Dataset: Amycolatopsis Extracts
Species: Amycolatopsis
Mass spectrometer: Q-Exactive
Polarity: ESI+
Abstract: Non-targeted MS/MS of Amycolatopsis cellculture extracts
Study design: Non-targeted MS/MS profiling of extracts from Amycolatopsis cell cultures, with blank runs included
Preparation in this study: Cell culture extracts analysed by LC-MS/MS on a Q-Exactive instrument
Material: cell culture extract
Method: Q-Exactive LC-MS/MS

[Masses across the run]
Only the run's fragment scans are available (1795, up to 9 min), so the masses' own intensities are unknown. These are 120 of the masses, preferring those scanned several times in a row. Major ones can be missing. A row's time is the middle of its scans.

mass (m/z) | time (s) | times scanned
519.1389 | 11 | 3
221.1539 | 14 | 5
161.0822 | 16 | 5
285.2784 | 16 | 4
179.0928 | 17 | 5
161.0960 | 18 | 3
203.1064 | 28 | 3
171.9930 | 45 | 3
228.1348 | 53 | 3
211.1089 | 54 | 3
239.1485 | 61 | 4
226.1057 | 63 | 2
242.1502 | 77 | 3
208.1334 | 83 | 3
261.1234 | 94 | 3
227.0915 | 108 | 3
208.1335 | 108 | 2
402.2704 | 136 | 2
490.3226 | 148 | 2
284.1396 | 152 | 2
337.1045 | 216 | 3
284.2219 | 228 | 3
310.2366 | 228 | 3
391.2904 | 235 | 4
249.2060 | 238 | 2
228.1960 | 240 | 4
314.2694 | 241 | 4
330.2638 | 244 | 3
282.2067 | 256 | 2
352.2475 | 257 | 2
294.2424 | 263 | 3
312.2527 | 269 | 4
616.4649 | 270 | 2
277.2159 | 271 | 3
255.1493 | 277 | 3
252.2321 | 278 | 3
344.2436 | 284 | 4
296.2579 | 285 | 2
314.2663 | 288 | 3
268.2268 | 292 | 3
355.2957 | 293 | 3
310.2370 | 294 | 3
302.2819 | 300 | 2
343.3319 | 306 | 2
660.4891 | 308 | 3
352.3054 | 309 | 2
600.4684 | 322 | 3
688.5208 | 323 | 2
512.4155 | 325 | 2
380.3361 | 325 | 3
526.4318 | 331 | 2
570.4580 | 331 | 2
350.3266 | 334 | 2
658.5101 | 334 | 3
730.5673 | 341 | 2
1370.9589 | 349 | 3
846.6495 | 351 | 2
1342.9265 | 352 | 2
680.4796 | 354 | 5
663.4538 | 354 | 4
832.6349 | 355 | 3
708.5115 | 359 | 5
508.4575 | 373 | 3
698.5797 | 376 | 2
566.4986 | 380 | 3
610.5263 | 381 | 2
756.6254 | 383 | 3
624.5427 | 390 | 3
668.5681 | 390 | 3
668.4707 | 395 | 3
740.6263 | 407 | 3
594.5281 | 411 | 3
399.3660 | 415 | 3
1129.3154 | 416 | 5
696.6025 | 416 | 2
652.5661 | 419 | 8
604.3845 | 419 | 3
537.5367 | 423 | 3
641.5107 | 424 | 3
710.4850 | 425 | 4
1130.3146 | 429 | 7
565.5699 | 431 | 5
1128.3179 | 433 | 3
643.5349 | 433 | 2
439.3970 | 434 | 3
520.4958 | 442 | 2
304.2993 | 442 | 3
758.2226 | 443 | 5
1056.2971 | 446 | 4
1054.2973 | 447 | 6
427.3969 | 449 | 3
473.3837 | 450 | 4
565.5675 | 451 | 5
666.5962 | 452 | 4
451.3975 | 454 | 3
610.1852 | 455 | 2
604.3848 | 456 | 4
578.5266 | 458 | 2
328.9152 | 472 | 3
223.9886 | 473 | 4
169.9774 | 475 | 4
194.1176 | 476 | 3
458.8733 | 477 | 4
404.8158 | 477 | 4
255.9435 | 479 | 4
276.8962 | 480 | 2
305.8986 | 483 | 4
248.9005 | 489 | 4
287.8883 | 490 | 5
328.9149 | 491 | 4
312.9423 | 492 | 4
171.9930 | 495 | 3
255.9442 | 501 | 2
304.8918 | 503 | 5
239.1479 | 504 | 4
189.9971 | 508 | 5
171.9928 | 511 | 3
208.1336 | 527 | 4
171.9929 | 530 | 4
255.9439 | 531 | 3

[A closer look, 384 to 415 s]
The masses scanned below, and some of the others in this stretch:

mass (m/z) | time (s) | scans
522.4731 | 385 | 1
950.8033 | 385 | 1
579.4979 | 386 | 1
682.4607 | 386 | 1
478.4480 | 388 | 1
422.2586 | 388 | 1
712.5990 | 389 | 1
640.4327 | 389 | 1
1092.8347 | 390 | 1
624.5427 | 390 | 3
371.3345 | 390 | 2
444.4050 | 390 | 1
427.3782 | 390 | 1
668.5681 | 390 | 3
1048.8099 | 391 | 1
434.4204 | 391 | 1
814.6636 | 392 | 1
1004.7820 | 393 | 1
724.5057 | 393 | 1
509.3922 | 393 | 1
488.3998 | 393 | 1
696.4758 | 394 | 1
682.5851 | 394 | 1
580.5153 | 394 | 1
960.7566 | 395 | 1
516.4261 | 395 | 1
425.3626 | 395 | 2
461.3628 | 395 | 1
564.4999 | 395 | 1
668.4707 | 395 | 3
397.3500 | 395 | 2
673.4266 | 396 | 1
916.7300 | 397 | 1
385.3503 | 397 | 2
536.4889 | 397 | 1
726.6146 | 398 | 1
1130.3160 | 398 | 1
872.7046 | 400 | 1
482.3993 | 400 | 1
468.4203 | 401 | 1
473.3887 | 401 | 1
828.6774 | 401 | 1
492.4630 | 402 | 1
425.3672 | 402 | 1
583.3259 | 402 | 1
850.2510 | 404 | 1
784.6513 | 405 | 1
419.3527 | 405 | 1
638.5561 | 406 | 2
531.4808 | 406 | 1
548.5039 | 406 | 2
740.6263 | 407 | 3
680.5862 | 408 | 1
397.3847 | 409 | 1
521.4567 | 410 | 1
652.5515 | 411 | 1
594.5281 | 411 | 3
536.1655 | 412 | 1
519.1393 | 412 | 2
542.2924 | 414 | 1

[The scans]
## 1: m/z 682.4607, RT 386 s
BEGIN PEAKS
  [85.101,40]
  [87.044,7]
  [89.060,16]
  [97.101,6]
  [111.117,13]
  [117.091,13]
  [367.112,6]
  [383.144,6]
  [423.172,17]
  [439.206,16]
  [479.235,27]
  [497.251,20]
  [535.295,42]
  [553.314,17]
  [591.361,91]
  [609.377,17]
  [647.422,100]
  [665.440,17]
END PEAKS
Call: Low-mass fragments fit 117.091 C6H13O2+, 111.117 C8H15+, 97.101 C7H13+, 89.060 C4H9O2+, 87.044 C4H7O2+, 85.101 C6H13+. No formula scored well. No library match.

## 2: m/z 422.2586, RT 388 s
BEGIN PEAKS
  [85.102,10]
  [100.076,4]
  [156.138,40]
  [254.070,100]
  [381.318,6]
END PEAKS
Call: Low-mass fragments fit 156.138 C9H18NO+. Formula candidates: C20H40NO6S+ 0.14. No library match.

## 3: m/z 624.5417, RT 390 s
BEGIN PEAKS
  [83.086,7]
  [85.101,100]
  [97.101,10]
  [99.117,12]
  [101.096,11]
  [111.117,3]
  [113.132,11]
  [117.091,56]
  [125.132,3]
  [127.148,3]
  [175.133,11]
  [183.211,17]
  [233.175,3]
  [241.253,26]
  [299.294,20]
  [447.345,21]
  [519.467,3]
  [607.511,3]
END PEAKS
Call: Likely formula C34H70O8 ([M+NH4]+, ion C34H74NO8+).
Chance of each structure for C34H70O8 [M+NH4]+:
  CCCCCCCCCCCCCOCC(C)OCC(C)OCC(C)OCC(C)OCC(C)OCC(C)OCC(C)O (in silico) (21%)
  other (79%)
Assigned peaks:
  83.086 = C6H11+
  85.101 = C6H13+
  97.101 = C7H13+
  99.117 = C7H15+
  101.096 = C6H13O+
  113.132 = C8H17+
  117.091 = C6H13O2+
  175.133 = C9H19O3+
  183.211 = C13H27+
  241.253 = C16H33O+
  299.294 = C19H39O2+

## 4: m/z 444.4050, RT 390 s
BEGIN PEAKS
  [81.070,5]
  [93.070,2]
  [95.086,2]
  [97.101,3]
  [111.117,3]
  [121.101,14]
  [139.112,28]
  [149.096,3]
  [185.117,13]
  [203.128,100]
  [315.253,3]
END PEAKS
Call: Ion formula C26H54NO4+; adduct and structure open.
Assigned peaks:
  81.070 = C6H9+
  121.101 = C9H13+
  139.112 = C9H15O+
  185.117 = C10H17O3+
  203.128 = C10H19O4+

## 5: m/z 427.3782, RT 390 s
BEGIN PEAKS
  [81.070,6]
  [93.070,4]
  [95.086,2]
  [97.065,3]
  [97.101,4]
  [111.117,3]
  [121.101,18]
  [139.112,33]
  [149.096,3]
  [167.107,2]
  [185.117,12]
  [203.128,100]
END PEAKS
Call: Likely formula C26H50O4 ([M+H]+, ion C26H51O4+).
Chance of each structure for C26H50O4 [M+H]+:
  bis (2ethylhexyl) sebacate, CCCCC(CC)COC(=O)CCCCCCCCC(=O)OCC(CC)CCCC (23%)
  Dioctyl sebacate, CCCCCCCCOC(=O)CCCCCCCCC(=O)OCCCCCCCC (9%)
  10-O-(2-ethylhexyl) 1-O-octyl decanedioate, CCCCCCCCOC(=O)CCCCCCCCC(=O)OCC(CC)CCCC (5%)
  bis(6-methylheptyl) decanedioate, CC(C)CCCCCOC(=O)CCCCCCCCC(=O)OCCCCCC(C)C (4%)
  other (59%)
Assigned peaks:
  81.070 = C6H9+
  121.101 = C9H13+
  139.112 = C9H15O+
  185.117 = C10H17O3+
  203.128 = C10H19O4+

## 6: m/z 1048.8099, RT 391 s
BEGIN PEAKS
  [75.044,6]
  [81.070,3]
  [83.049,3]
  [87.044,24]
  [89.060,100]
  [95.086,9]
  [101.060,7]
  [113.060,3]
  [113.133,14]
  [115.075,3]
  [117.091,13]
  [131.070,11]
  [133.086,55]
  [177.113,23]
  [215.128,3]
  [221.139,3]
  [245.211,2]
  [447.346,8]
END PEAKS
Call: Low-mass fragments fit 133.086 C6H13O3+, 131.070 C6H11O3+, 117.091 C6H13O2+, 113.133 C8H17+, 101.060 C5H9O2+, 95.086 C7H11+, 89.060 C4H9O2+, 87.044 C4H7O2+, 75.044 C3H7O2+. No formula scored well. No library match.

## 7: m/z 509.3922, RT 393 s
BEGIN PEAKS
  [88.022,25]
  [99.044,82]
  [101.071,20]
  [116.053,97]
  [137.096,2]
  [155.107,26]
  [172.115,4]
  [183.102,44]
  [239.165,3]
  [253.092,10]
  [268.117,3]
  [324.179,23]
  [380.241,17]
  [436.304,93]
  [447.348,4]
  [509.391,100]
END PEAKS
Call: Low-mass fragments fit 155.107 C9H15O2+, 101.071 C4H9N2O+, 99.044 C5H7O2+. No formula scored well. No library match.

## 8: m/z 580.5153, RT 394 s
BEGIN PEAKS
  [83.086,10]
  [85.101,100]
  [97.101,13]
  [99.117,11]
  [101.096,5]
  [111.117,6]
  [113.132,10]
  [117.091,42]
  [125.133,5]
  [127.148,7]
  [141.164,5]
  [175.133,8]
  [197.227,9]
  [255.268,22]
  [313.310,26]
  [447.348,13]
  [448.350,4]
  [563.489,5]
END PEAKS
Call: Likely formula C32H66O7 ([M+NH4]+, ion C32H70NO7+).
Chance of each structure for C32H66O7 [M+NH4]+:
  CCCCCCCCCCCCCCOCC(C)OCC(C)OCC(C)OCC(C)OCC(C)OCC(C)O (in silico) (19%)
  other (81%)
Assigned peaks:
  83.086 = C6H11+
  85.101 = C6H13+
  97.101 = C7H13+
  99.117 = C7H15+
  101.096 = C6H13O+
  111.117 = C8H15+
  113.132 = C8H17+
  117.091 = C6H13O2+
  125.133 = C9H17+
  127.148 = C9H19+
  141.164 = C10H21+
  175.133 = C9H19O3+
  197.227 = C14H29+
  255.268 = C17H35O+
  313.310 = C20H41O2+
  563.489 = C32H67O7+ (NH3 lost)

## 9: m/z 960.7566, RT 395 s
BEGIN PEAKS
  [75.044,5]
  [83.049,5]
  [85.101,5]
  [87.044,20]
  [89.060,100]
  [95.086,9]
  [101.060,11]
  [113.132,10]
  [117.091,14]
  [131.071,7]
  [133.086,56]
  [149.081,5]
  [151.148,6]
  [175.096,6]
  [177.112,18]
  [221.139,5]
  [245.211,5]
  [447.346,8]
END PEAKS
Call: Low-mass fragments fit 151.148 C11H19+, 133.086 C6H13O3+, 131.071 C6H11O3+, 117.091 C6H13O2+, 113.132 C8H17+, 101.060 C5H9O2+, 95.086 C7H11+, 89.060 C4H9O2+, 87.044 C4H7O2+. No formula scored well. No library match.

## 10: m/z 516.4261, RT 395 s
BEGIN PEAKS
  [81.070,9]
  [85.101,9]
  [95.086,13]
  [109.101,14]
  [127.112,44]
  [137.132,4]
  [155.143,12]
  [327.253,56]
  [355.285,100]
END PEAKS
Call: Likely formula C29H54O6 ([M+NH4]+, ion C29H58NO6+).
Assigned peaks:
  81.070 = C6H9+
  85.101 = C6H13+
  95.086 = C7H11+
  109.101 = C8H13+
  127.112 = C8H15O+
  155.143 = C10H19O+
  327.253 = C19H35O4+
  355.285 = C21H39O4+

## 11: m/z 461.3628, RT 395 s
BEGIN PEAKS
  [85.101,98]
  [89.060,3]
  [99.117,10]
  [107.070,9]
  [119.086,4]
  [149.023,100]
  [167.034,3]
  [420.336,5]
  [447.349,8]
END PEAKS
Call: Ion formula C29H49O4+; adduct and structure open.
Assigned peaks:
  85.101 = C6H13+
  99.117 = C7H15+
  107.070 = C4H11O3+
  119.086 = C9H11+
  149.023 = C8H5O3+
  447.349 = C28H47O4+ (CH2 lost)

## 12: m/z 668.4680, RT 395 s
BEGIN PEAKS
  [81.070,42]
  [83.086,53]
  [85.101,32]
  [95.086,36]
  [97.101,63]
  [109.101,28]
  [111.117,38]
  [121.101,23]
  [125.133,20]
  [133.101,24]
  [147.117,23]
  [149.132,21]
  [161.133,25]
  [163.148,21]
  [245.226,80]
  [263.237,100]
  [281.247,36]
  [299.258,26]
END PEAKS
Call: Low-mass fragments fit 163.148 C12H19+, 161.133 C12H17+, 149.132 C11H17+, 147.117 C11H15+, 133.101 C10H13+, 125.133 C9H17+, 121.101 C9H13+, 111.117 C8H15+, 109.101 C8H13+, 97.101 C7H13+, 95.086 C7H11+, 85.101 C6H13+, 83.086 C6H11+, 81.070 C6H9+. Formula candidates: C44H62NO4+ 0.49. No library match.

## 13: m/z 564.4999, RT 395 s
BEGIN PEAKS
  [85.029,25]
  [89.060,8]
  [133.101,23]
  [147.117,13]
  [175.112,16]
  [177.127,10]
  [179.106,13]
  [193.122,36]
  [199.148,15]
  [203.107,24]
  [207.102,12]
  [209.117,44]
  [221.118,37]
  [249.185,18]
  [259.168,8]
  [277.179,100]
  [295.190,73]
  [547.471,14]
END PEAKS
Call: Likely formula C35H62O4 ([M+NH4]+, ion C35H66NO4+).
Assigned peaks:
  85.029 = C4H5O2+
  133.101 = C10H13+
  147.117 = C11H15+
  175.112 = C12H15O+
  177.127 = C12H17O+
  179.106 = C11H15O2+
  193.122 = C12H17O2+
  199.148 = C15H19+
  203.107 = C13H15O2+
  207.102 = C12H15O3+
  209.117 = C12H17O3+
  221.118 = C13H17O3+
  249.185 = C16H25O2+
  277.179 = C17H25O3+
  295.190 = C17H27O4+
  547.471 = C35H63O4+ (NH3 lost)

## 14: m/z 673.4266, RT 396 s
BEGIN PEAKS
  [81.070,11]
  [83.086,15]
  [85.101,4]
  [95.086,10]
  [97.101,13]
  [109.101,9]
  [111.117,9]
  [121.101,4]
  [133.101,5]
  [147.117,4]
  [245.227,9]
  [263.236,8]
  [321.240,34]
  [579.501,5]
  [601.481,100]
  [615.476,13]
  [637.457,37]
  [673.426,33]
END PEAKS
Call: Low-mass fragments fit 111.117 C8H15+, 109.101 C8H13+, 97.101 C7H13+, 95.086 C7H11+, 83.086 C6H11+, 81.070 C6H9+. No formula scored well. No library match.

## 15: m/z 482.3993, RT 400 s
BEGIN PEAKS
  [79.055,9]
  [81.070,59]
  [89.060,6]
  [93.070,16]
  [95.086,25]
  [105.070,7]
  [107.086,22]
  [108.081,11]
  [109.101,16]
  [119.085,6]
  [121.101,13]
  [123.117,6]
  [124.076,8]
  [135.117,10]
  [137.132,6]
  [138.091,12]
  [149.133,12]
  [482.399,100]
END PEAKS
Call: Likely formula C32H51NO2 ([M+H]+, ion C32H52NO2+).
Assigned peaks:
  79.055 = C6H7+
  81.070 = C6H9+
  93.070 = C7H9+
  95.086 = C7H11+
  105.070 = C8H9+
  107.086 = C8H11+
  108.081 = C7H10N+
  109.101 = C8H13+
  119.085 = C9H11+
  121.101 = C9H13+
  123.117 = C9H15+
  124.076 = C7H10NO+
  135.117 = C10H15+
  137.132 = C10H17+
  138.091 = C8H12NO+
  149.133 = C11H17+
  482.399 = C32H52NO2+ precursor

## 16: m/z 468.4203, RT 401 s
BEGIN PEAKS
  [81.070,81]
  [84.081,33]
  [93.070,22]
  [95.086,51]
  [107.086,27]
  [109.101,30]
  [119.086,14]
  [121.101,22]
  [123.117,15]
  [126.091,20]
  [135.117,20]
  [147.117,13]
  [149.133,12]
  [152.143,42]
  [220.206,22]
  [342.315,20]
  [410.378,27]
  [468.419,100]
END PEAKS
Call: Likely formula C32H53NO ([M+H]+, ion C32H54NO+). Class: Prenol lipids.
Assigned peaks:
  81.070 = C6H9+
  84.081 = C5H10N+
  93.070 = C7H9+
  95.086 = C7H11+
  107.086 = C8H11+
  109.101 = C8H13+
  119.086 = C9H11+
  121.101 = C9H13+
  123.117 = C9H15+
  126.091 = C7H12NO+
  135.117 = C10H15+
  147.117 = C11H15+
  149.133 = C11H17+
  152.143 = C10H18N+
  220.206 = C15H26N+
  342.315 = C24H40N+
  410.378 = C29H48N+ (C3H6O lost)
  468.419 = C32H54NO+ precursor

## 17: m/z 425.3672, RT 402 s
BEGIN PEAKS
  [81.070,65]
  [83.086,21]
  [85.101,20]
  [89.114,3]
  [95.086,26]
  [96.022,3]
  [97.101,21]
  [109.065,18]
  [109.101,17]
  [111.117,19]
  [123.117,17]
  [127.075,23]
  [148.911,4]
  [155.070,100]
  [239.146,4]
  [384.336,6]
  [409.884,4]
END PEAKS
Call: Low-mass fragments fit 155.070 C8H11O3+, 127.075 C7H11O2+, 123.117 C9H15+, 111.117 C8H15+, 109.101 C8H13+, 109.065 C7H9O+, 97.101 C7H13+, 95.086 C7H11+, 85.101 C6H13+, 83.086 C6H11+, 81.070 C6H9+. No formula scored well. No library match.

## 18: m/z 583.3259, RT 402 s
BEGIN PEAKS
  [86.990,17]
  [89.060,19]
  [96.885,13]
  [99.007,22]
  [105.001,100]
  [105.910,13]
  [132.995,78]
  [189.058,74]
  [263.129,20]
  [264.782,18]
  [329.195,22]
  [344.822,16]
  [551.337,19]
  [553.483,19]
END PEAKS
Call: Low-mass fragments fit 99.007 C4H3O3+, 89.060 C4H9O2+. No formula scored well. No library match.

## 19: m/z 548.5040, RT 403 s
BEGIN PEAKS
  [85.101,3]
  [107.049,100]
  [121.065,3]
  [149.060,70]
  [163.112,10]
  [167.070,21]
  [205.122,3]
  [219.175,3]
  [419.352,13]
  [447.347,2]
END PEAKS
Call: Tentatively Irganox 1076, CCCCCCCCCCCCCCCCCCOC(=O)CCc1cc(C(C)(C)C)c(O)c(C(C)(C)C)c1 or a related isomer (C35H62O3, [M+NH4]+).
Assigned peaks:
  107.049 = C7H7O+
  149.060 = C9H9O2+
  163.112 = C11H15O+
  167.070 = C9H11O3+
  419.352 = C27H47O3+

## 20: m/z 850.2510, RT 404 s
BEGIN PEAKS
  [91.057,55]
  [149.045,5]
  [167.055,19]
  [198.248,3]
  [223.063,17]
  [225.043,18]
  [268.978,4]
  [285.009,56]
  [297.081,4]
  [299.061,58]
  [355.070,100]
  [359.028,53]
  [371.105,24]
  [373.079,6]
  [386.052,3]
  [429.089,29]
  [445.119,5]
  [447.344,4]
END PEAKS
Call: Likely siloxane background ion.

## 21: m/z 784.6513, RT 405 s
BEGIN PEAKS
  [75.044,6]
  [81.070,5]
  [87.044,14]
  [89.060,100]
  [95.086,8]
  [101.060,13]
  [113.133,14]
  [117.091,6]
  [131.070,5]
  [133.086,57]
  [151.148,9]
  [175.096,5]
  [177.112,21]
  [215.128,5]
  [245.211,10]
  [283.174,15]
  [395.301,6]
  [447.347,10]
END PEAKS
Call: Likely formula C42H86O11 ([M+NH4]+, ion C42H90NO11+).
Assigned peaks:
  75.044 = C3H7O2+
  81.070 = C6H9+
  87.044 = C4H7O2+
  95.086 = C7H11+
  101.060 = C5H9O2+
  113.133 = C8H17+
  117.091 = C6H13O2+
  131.070 = C6H11O3+
  151.148 = C11H19+
  175.096 = C8H15O4+
  215.128 = C11H19O4+
  245.211 = C14H29O3+
  283.174 = C12H27O7+
  395.301 = C20H43O7+

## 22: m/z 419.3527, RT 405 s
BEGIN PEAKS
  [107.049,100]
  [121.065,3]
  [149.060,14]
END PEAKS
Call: Ion formula C27H47O3+; adduct and structure open.
Assigned peaks:
  107.049 = C7H7O+
  149.060 = C9H9O2+

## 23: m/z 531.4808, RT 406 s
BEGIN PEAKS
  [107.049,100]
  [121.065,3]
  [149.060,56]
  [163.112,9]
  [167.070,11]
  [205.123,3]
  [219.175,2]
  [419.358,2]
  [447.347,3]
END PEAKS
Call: Low-mass fragments fit 163.112 C11H15O+, 107.049 C7H7O+. Formula candidates: C32H67O3S+ 0.36. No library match.

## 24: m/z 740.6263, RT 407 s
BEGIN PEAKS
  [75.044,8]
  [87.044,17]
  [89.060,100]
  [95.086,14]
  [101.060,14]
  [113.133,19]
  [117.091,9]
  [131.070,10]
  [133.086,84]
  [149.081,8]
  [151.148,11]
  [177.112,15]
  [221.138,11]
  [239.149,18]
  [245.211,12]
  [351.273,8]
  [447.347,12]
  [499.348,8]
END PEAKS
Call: Low-mass fragments fit 151.148 C11H19+, 149.081 C6H13O4+, 133.086 C6H13O3+, 131.070 C6H11O3+, 117.091 C6H13O2+, 113.133 C8H17+, 101.060 C5H9O2+, 95.086 C7H11+, 89.060 C4H9O2+, 87.044 C4H7O2+, 75.044 C3H7O2+. No formula scored well. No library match.

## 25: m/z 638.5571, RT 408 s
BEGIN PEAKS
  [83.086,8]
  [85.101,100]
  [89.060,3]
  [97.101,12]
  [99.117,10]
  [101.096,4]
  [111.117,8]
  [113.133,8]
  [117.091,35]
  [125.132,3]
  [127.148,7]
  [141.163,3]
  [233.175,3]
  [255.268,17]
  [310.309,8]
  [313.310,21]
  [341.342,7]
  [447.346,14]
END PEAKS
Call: Likely formula C35H72O8 ([M+NH4]+, ion C35H76NO8+).
Chance of each structure for C35H72O8 [M+NH4]+:
  CCCCCCCCCCCCCCOCC(C)OCC(C)OCC(C)OCC(C)OCC(C)OCC(C)OCC(C)O (in silico) (18%)
  other (82%)
Assigned peaks:
  83.086 = C6H11+
  85.101 = C6H13+
  97.101 = C7H13+
  99.117 = C7H15+
  101.096 = C6H13O+
  111.117 = C8H15+
  113.133 = C8H17+
  117.091 = C6H13O2+
  127.148 = C9H19+
  255.268 = C17H35O+
  310.309 = C20H40NO+
  313.310 = C20H41O2+
  341.342 = C22H45O2+

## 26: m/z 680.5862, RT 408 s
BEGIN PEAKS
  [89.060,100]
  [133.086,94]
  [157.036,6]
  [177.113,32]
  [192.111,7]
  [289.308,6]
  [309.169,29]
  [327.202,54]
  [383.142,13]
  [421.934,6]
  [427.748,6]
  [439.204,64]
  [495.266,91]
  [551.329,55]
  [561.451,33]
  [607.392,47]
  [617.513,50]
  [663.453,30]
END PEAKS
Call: Low-mass fragments fit 133.086 C6H13O3+, 89.060 C4H9O2+. No formula scored well. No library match.

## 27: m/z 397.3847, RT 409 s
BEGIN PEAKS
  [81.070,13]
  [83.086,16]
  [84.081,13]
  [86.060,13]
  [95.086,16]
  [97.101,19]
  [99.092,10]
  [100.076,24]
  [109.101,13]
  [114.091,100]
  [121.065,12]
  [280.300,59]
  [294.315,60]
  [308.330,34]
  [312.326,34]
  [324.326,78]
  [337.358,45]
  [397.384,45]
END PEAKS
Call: Low-mass fragments fit 121.065 C8H9O+, 114.091 C6H12NO+, 109.101 C8H13+, 100.076 C5H10NO+, 99.092 C5H11N2+, 97.101 C7H13+, 95.086 C7H11+, 86.060 C4H8NO+, 84.081 C5H10N+, 83.086 C6H11+, 81.070 C6H9+. No formula scored well. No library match.

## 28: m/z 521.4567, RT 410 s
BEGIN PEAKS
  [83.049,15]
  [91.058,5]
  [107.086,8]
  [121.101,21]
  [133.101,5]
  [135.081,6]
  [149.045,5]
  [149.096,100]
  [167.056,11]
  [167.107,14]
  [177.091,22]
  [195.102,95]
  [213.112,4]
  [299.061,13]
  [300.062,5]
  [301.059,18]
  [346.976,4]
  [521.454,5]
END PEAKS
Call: Best ion formula, uncertain: C33H61O4+.
Assigned peaks:
  83.049 = C5H7O+
  107.086 = C8H11+
  121.101 = C9H13+
  133.101 = C10H13+
  135.081 = C9H11O+
  149.096 = C10H13O+
  167.107 = C10H15O2+
  177.091 = C11H13O2+
  195.102 = C11H15O3+
  213.112 = C11H17O4+
  521.454 = C33H61O4+ precursor

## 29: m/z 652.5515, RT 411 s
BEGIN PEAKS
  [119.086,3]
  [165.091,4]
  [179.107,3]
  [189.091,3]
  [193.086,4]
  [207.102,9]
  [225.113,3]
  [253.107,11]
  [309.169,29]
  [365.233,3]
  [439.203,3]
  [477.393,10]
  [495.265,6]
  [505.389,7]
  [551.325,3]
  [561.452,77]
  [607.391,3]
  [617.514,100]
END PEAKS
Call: Likely formula C39H70O6 ([M+NH4]+, ion C39H74NO6+).
Assigned peaks:
  165.091 = C10H13O2+
  207.102 = C12H15O3+
  253.107 = C13H17O5+
  309.169 = C17H25O5+
  477.393 = C30H53O4+
  617.514 = C39H69O5+ (H2O + NH3 lost)

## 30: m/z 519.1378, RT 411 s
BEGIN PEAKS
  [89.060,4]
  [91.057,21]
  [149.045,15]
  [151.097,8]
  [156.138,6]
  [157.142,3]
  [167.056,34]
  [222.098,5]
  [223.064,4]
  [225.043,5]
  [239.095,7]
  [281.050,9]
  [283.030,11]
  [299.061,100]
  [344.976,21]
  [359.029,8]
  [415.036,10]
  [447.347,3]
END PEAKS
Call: Likely siloxane background ion.

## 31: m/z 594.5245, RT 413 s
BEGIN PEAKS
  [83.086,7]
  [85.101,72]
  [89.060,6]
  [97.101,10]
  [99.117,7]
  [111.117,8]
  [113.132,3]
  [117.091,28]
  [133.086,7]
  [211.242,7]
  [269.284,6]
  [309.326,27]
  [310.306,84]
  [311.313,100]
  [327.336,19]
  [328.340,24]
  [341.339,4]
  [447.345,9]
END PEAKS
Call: Low-mass fragments fit 133.086 C6H13O3+, 117.091 C6H13O2+, 111.117 C8H15+, 99.117 C7H15+, 97.101 C7H13+, 89.060 C4H9O2+, 85.101 C6H13+, 83.086 C6H11+. No formula scored well. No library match.

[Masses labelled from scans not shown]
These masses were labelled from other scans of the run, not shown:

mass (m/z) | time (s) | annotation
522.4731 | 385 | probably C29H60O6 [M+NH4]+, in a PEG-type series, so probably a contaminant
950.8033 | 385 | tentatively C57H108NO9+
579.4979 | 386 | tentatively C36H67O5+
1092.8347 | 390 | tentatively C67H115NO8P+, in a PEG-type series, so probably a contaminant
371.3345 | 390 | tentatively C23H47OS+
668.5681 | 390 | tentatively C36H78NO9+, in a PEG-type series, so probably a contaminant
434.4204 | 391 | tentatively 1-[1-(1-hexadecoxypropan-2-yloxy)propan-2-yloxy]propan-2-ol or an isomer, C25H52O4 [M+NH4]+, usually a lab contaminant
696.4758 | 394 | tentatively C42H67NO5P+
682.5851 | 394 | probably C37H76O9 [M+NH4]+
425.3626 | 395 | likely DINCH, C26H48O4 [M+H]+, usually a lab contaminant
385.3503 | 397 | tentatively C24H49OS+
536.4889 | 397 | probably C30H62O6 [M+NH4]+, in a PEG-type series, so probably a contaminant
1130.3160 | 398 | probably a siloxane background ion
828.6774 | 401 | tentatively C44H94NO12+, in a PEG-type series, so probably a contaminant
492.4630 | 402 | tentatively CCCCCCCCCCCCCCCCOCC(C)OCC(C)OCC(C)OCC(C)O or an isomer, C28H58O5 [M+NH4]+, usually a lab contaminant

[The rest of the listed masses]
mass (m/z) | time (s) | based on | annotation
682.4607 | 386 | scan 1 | unknown
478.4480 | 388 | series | probably an ethoxylated polymer, in a series 44.026 Da apart in neutral mass
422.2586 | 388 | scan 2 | unknown
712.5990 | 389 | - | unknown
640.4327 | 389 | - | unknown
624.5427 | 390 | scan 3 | probably C34H70O8 [M+NH4]+, in a PEG-type series, so probably a contaminant
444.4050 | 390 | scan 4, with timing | probably [M+NH4]+ of the molecule that gives 427.3782 (C26H50O4)
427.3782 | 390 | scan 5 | probably C26H50O4 [M+H]+
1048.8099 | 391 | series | probably an ethoxylated polymer, in a series 44.026 Da apart in neutral mass
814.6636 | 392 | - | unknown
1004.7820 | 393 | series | probably an ethoxylated polymer, in a series 44.026 Da apart in neutral mass
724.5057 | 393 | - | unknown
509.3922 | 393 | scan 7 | unknown
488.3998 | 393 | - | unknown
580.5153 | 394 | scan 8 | probably C32H66O7 [M+NH4]+, in a PEG-type series, so probably a contaminant
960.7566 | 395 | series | probably an ethoxylated polymer, in a series 44.026 Da apart in neutral mass
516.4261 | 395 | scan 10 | probably C29H54O6 [M+NH4]+
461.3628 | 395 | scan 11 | C29H49O4+
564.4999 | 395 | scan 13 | probably C35H62O4 [M+NH4]+
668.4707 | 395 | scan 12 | unknown
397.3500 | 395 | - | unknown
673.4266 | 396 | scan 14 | unknown
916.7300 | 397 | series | probably an ethoxylated polymer, in a series 44.026 Da apart in neutral mass
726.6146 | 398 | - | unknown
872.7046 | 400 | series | probably an ethoxylated polymer, in a series 44.026 Da apart in neutral mass
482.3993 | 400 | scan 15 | probably C32H51NO2 [M+H]+
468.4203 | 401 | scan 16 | probably C32H53NO [M+H]+
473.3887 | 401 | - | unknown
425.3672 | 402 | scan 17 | unknown
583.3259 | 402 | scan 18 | unknown
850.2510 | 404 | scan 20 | probably a siloxane background ion
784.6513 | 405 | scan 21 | probably C42H86O11 [M+NH4]+, in a PEG-type series, so probably a contaminant
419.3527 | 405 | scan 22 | C27H47O3+
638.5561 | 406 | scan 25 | probably C35H72O8 [M+NH4]+
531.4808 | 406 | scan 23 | unknown
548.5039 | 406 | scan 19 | tentatively Irganox 1076 or an isomer, C35H62O3 [M+NH4]+, usually a lab contaminant
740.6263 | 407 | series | probably an ethoxylated polymer, in a series 44.026 Da apart in neutral mass
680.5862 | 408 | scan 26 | unknown
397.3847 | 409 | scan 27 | unknown
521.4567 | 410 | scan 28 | tentatively C33H61O4+
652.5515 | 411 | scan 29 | probably C39H70O6 [M+NH4]+
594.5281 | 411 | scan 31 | unknown
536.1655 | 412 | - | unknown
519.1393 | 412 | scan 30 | probably a siloxane background ion
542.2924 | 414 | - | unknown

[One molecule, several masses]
- At 390 s, 2 masses probably come from one molecule, C26H50O4: 427.3782 [M+H]+ and 444.4050 [M+NH4]+.